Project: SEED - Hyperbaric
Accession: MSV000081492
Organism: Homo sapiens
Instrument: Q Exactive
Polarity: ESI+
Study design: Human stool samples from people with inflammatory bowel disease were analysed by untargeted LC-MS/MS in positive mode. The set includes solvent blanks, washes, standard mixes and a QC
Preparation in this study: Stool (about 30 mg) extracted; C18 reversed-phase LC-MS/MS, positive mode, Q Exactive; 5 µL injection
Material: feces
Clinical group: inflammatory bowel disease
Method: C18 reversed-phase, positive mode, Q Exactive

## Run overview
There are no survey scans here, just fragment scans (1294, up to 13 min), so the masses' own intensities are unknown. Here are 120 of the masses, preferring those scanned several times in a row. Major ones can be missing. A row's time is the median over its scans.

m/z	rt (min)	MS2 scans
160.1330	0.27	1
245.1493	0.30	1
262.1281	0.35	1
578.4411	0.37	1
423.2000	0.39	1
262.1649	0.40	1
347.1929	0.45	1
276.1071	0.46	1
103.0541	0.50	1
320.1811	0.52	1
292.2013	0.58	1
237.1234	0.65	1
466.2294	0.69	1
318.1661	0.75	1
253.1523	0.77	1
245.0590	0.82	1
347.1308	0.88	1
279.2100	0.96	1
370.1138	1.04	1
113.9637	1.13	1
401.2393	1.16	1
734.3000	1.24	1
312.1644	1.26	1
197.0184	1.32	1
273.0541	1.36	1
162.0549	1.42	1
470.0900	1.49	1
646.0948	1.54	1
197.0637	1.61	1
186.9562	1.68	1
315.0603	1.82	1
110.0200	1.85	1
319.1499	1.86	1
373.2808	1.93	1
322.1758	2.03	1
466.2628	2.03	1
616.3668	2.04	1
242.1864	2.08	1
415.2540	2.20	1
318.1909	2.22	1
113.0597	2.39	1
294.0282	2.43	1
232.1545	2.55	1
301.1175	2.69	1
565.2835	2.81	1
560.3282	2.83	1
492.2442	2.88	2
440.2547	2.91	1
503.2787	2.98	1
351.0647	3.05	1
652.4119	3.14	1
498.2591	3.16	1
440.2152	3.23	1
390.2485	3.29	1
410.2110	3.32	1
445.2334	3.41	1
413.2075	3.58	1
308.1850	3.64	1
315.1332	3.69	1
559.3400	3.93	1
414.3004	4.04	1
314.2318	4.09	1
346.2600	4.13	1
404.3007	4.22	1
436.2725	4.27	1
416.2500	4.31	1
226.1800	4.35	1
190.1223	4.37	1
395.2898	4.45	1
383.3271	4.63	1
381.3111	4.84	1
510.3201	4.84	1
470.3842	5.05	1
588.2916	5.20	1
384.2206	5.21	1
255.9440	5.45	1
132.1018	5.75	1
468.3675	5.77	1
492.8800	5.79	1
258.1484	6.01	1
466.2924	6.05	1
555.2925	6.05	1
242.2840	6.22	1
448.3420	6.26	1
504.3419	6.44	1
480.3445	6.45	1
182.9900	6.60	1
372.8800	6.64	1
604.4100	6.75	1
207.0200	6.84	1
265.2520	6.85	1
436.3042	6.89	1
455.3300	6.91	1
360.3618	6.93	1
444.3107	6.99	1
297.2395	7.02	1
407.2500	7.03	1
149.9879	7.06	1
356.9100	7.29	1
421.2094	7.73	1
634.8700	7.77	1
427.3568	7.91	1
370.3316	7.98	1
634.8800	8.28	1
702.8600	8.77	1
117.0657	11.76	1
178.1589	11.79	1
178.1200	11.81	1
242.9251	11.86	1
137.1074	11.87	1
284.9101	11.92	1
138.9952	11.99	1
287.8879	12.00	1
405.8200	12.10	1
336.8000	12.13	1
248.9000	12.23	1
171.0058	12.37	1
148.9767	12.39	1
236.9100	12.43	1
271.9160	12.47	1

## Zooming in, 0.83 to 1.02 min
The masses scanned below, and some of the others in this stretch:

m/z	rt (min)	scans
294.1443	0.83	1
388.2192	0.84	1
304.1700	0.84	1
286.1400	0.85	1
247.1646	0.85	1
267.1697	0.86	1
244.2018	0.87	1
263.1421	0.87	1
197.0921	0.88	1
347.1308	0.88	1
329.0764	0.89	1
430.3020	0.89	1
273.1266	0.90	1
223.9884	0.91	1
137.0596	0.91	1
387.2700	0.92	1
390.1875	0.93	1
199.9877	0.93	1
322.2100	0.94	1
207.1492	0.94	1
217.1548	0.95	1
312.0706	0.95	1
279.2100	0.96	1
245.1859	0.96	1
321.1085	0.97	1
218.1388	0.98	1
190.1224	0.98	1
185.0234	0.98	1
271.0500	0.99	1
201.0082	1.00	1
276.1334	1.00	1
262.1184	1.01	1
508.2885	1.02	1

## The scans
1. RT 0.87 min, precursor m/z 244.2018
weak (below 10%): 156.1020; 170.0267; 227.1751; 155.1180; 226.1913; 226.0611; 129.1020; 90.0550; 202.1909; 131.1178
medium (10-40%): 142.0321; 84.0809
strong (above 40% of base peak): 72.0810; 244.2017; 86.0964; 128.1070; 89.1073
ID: Likely formula C12H25N3O2 ([M+H]+, ion C12H26N3O2+).
Chance of each structure for C12H25N3O2 [M+H]+:
CC(=O)NC(CC(C)C)C(=O)NCCCCN (in silico) (0.12)
CCC(C)C(NC(C)=O)C(=O)NCCCCN (in silico) (0.06)
none of these (0.82)
Assigned peaks:
72.0810: C4H10N+
84.0809: C5H10N+
86.0964: C5H12N+
89.1073: C4H13N2+
90.0550: C3H8NO2+
128.1070: C7H14NO+
129.1020: C6H13N2O+
155.1180: C8H15N2O+ (loss of C4H11NO)
156.1020: C8H14NO2+ (loss of C4H12N2)
226.1913: C12H24N3O+ (loss of H2O)
227.1751: C12H23N2O2+ (loss of NH3)
244.2017: C12H26N3O2+ (precursor)

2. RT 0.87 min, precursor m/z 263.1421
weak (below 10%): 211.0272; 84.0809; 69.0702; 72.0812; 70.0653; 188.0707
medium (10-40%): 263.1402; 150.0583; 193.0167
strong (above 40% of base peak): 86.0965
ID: Likely formula C11H22N2O3S ([M+H]+, ion C11H23N2O3S+).
Chance of each structure for C11H22N2O3S [M+H]+:
Leu-met, CSCCC(NC(=O)C(N)CC(C)C)C(=O)O (0.17)
H-Ile-Met-OH, CCC(C)C(N)C(=O)NC(CCSC)C(=O)O (0.07)
none of these (0.76)
Assigned peaks:
69.0702: C5H9+
70.0653: C4H8N+
72.0812: C4H10N+
84.0809: C5H10N+
86.0965: C5H12N+
150.0583: C5H12NO2S+
263.1402: C11H23N2O3S+ (precursor)

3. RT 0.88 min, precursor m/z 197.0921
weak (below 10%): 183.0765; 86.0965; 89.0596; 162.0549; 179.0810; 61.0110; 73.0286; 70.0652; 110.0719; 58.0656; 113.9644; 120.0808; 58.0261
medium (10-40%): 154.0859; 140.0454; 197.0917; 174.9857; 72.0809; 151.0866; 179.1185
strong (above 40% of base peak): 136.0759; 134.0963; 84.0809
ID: The ion is C9H13N2O3+.
Assigned peaks:
58.0656: C3H8N+
70.0652: C4H8N+
72.0809: C4H10N+
73.0286: C3H5O2+
84.0809: C5H10N+
89.0596: C4H9O2+
120.0808: C8H10N+ (loss of CH3NO3)
136.0759: C8H10NO+ (loss of CH3NO2)
151.0866: C8H11N2O+ (loss of CH2O2)
154.0859: C8H12NO2+ (loss of HNCO)
162.0549: C9H8NO2+ (loss of H2O + NH3)
179.0810: C9H11N2O2+ (loss of H2O)
183.0765: C8H11N2O3+ (loss of CH2)
197.0917: C9H13N2O3+ (precursor)

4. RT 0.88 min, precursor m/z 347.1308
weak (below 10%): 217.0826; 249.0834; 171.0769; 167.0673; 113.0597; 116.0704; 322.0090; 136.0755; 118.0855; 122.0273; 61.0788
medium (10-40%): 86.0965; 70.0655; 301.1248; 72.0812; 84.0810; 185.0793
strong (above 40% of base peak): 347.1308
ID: Losses from the precursor: CH2O2 to 301.1248, C6H10O5 to 185.0793, C6H12O6 to 167.0673. Fragments with one fitting formula: 136.0755 C8H10NO+, 116.0704 C5H10NO2+, 113.0597 C6H9O2+, 86.0965 C5H12N+, 84.0810 C5H10N+, 72.0812 C4H10N+, 70.0655 C4H8N+.

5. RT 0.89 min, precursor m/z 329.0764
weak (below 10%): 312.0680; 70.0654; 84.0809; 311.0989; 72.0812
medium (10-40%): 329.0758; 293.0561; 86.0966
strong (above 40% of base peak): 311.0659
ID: Likely formula C16H12N2O6 ([M+H]+, ion C16H13N2O6+).
Chance of each structure for C16H12N2O6 [M+H]+:
Actinocin, Cc1c2oc3c(C)ccc(C(=O)O)c3nc-2c(C(=O)O)c(N)c1=O (0.21)
O=C(O)c1cc(N=CC=Nc2ccc(O)c(C(=O)O)c2)ccc1O (0.11)
O=C(O)c1cccc(N=CC=Nc2cccc(C(=O)O)c2O)c1O (0.07)
O=C(O)c1cc(C=NN=Cc2ccc(O)c(C(=O)O)c2)ccc1O (0.06)
none of these (0.55)
Assigned peaks:
293.0561: C16H9N2O4+ (loss of 2 H2O)
311.0659: C16H11N2O5+ (loss of H2O)
329.0758: C16H13N2O6+ (precursor)

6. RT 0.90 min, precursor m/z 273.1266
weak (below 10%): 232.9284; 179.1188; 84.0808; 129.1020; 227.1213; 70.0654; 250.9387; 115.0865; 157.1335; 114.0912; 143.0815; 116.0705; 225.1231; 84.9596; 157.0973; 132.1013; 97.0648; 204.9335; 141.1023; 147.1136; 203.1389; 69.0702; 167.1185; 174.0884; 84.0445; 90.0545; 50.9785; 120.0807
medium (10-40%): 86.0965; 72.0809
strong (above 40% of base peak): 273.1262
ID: Likely formula C12H20N2O3S ([M+H]+, ion C12H21N2O3S+).
Assigned peaks:
69.0702: C5H9+
70.0654: C4H8N+
72.0809: C4H10N+
84.0445: C4H6NO+
84.0808: C5H10N+
86.0965: C5H12N+
90.0545: C3H8NO2+
97.0648: C6H9O+
114.0912: C6H12NO+
115.0865: C5H11N2O+
116.0705: C5H10NO2+
120.0807: C8H10N+
129.1020: C6H13N2O+
132.1013: C6H14NO2+
141.1023: C7H13N2O+
143.0815: C6H11N2O2+
147.1136: C6H15N2O2+
157.0973: C7H13N2O2+
157.1335: C8H17N2O+
167.1185: C9H15N2O+
179.1188: C10H15N2O+ (loss of C2H6O2S)
203.1389: C9H19N2O3+ (loss of C3H2S)
225.1231: C11H17N2O3+ (loss of CH4S)
227.1213: C11H19N2OS+ (loss of CH2O2)
273.1262: C12H21N2O3S+ (precursor)

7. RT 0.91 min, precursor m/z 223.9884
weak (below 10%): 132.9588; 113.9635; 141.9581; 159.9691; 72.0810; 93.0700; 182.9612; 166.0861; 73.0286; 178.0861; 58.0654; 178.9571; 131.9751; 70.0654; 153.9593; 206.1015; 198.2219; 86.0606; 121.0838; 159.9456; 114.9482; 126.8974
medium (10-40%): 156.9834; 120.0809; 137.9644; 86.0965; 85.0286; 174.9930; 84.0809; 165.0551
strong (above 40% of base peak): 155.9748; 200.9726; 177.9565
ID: Likely inorganic or metal-containing ion.

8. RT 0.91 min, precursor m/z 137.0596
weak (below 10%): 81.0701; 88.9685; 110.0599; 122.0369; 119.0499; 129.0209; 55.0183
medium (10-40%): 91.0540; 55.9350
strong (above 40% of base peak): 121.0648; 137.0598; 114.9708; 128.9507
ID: The ion is C8H9O2+.

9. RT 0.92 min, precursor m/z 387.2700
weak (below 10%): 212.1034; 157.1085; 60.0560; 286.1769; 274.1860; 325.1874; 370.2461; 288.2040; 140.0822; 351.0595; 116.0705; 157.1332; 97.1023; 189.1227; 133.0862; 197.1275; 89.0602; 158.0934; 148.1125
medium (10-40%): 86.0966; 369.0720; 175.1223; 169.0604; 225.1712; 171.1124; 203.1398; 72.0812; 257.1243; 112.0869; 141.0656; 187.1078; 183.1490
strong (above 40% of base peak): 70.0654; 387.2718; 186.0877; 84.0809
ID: Likely formula C17H34N6O4 ([M+H]+, ion C17H35N6O4+). This scan alone may not settle the call.
Assigned peaks:
70.0654: C4H8N+
72.0812: C4H10N+
84.0809: C5H10N+
86.0966: C5H12N+
112.0869: C5H10N3+
116.0705: C5H10NO2+
140.0822: C6H10N3O+
141.0656: C6H9N2O2+
148.1125: C10H14N+
157.1085: C6H13N4O+
157.1332: C8H17N2O+
158.0934: C6H12N3O2+
169.0604: C7H9N2O3+
171.1124: C8H15N2O2+
175.1223: C11H15N2+
183.1490: C10H19N2O+
186.0877: C7H12N3O3+
187.1078: C8H15N2O3+
189.1227: C8H17N2O3+
203.1398: C9H19N2O3+
212.1034: C9H14N3O3+
225.1712: C11H21N4O+
257.1243: C10H17N4O4+
286.1769: C13H24N3O4+
288.2040: C12H26N5O3+ (loss of C5H9NO)
370.2461: C17H32N5O4+ (loss of NH3)
387.2718: C17H35N6O4+ (precursor)

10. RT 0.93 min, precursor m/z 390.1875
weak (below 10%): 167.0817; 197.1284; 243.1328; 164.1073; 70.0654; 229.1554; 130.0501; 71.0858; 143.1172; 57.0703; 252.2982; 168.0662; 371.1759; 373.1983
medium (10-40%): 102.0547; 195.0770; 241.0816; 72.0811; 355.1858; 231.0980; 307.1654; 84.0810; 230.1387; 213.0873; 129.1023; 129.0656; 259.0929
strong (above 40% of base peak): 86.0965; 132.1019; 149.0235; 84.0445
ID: Tentatively Glu-Glu-Leu, CC(C)CC(NC(=O)C(CCC(=O)O)NC(=O)C(N)CCC(=O)O)C(=O)O or a related isomer (C16H27N3O8, [M+H]+). Likely class: Polypeptides.
Chance of each structure for C16H27N3O8 [M+H]+:
Glu-Glu-Leu, CC(C)CC(NC(=O)C(CCC(=O)O)NC(=O)C(N)CCC(=O)O)C(=O)O (0.34)
Glu-Glu-Ile, CCC(C)C(NC(=O)C(CCC(=O)O)NC(=O)C(N)CCC(=O)O)C(=O)O (0.10)
none of these (0.56)
Assigned peaks:
70.0654: C4H8N+
71.0858: C5H11+
72.0811: C4H10N+
84.0445: C4H6NO+
84.0810: C5H10N+
86.0965: C5H12N+
102.0547: C4H8NO2+
129.0656: C5H9N2O2+
129.1023: C6H13N2O+
130.0501: C5H8NO3+
132.1019: C6H14NO2+
149.0235: C8H5O3+
164.1073: C10H14NO+
167.0817: C8H11N2O2+
195.0770: C9H11N2O3+
197.1284: C10H17N2O2+
213.0873: C9H13N2O4+
229.1554: C11H21N2O3+
230.1387: C11H20NO4+
231.0980: C9H15N2O5+
241.0816: C10H13N2O5+
259.0929: C10H15N2O6+

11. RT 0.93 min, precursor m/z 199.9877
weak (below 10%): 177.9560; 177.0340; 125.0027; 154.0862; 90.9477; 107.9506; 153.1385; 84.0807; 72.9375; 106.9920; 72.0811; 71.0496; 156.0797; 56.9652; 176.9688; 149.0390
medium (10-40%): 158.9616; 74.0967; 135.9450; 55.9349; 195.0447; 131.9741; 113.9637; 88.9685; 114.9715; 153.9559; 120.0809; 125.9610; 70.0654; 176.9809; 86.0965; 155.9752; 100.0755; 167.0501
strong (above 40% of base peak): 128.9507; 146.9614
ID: Likely inorganic or metal-containing ion.

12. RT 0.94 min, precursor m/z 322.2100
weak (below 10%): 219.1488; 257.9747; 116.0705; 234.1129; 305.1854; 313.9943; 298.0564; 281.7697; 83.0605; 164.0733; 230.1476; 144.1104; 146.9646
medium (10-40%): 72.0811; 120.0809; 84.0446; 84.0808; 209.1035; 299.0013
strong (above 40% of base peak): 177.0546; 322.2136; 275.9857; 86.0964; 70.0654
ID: Fragments with one fitting formula: 120.0809 C8H10N+, 116.0705 C5H10NO2+, 86.0964 C5H12N+, 84.0808 C5H10N+, 84.0446 C4H6NO+, 83.0605 C4H7N2+, 72.0811 C4H10N+, 70.0654 C4H8N+.

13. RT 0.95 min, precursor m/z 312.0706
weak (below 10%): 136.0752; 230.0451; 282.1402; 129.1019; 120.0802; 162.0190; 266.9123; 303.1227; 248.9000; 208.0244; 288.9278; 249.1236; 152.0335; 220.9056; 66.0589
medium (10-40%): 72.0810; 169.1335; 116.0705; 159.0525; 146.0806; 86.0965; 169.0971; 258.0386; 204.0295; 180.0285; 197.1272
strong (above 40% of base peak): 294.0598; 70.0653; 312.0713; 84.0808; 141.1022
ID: Best ion formula, uncertain: C13H14NO8+. This scan alone may not settle the call.

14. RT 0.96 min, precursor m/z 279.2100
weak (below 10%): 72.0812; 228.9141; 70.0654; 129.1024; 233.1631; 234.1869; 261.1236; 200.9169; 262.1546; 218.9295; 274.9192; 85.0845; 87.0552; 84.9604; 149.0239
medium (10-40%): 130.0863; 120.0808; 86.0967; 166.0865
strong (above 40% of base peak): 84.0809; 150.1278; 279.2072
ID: Fragments with one fitting formula: 86.0967 C5H12N+, 72.0812 C4H10N+, 70.0654 C4H8N+.

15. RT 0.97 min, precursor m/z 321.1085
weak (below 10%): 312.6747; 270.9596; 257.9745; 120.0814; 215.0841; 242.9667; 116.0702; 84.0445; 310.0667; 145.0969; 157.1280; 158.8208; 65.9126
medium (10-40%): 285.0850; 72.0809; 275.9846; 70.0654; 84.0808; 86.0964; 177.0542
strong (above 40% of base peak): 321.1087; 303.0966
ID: Fragments with one fitting formula: 120.0814 C8H10N+, 116.0702 C5H10NO2+, 86.0964 C5H12N+, 84.0808 C5H10N+, 84.0445 C4H6NO+, 72.0809 C4H10N+, 70.0654 C4H8N+.

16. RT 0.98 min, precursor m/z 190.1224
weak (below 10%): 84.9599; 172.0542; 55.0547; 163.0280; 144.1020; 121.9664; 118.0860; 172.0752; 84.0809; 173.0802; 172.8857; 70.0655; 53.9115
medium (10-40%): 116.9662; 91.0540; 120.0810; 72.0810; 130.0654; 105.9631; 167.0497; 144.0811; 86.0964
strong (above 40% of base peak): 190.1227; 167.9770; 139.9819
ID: The ion is C12H16NO+.

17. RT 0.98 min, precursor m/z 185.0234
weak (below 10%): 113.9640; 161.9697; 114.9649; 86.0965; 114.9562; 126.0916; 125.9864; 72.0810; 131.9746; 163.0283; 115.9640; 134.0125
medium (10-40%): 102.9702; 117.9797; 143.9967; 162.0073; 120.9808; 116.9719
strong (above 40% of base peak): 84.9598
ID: Likely inorganic or metal-containing ion.

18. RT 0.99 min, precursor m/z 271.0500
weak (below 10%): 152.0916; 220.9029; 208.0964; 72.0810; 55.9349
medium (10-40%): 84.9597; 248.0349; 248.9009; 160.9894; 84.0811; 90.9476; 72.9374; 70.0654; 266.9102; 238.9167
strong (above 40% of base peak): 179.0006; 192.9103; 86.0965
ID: Probably not a sample metabolite as such: iron adduct ion, FeC7H20N2O3Cl+.

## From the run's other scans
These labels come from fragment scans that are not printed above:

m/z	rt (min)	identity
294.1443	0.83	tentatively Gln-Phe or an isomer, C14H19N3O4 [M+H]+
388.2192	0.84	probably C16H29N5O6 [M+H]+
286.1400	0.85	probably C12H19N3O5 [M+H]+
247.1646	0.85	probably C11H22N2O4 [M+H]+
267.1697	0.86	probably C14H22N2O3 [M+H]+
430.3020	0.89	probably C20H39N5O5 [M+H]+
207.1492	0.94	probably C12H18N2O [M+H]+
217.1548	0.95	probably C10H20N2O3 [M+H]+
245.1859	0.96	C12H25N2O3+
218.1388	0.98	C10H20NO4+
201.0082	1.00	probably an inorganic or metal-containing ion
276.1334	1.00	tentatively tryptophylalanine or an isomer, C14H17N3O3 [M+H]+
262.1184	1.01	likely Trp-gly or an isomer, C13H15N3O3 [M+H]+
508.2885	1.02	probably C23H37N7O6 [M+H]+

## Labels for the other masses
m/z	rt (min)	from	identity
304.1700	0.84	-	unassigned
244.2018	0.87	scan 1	probably C12H25N3O2 [M+H]+
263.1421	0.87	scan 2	probably C11H22N2O3S [M+H]+
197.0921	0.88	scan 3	C9H13N2O3+
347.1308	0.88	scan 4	unassigned
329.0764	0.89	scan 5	probably C16H12N2O6 [M+H]+
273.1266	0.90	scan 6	probably C12H20N2O3S [M+H]+
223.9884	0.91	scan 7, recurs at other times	probably an inorganic or metal-containing ion (perhaps background, or a peak's tail)
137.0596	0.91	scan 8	probably C8H9O2+
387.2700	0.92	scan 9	probably C17H34N6O4 [M+H]+
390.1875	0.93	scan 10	tentatively Glu-Glu-Leu or an isomer, C16H27N3O8 [M+H]+
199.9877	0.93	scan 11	probably an inorganic or metal-containing ion
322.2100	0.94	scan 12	unassigned
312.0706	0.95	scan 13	tentatively C13H14NO8+
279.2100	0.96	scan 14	unassigned
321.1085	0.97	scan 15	unassigned
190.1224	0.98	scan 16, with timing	probably [M+H-NH3]+ of the molecule that gives 207.1492 (C12H18N2O)
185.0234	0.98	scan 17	probably an inorganic or metal-containing ion
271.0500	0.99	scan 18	probably an iron adduct ion

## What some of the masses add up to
- At 0.94 min, 2 masses probably come from one molecule, C12H18N2O: 207.1492 [M+H]+ and 190.1224 [M+H-NH3]+.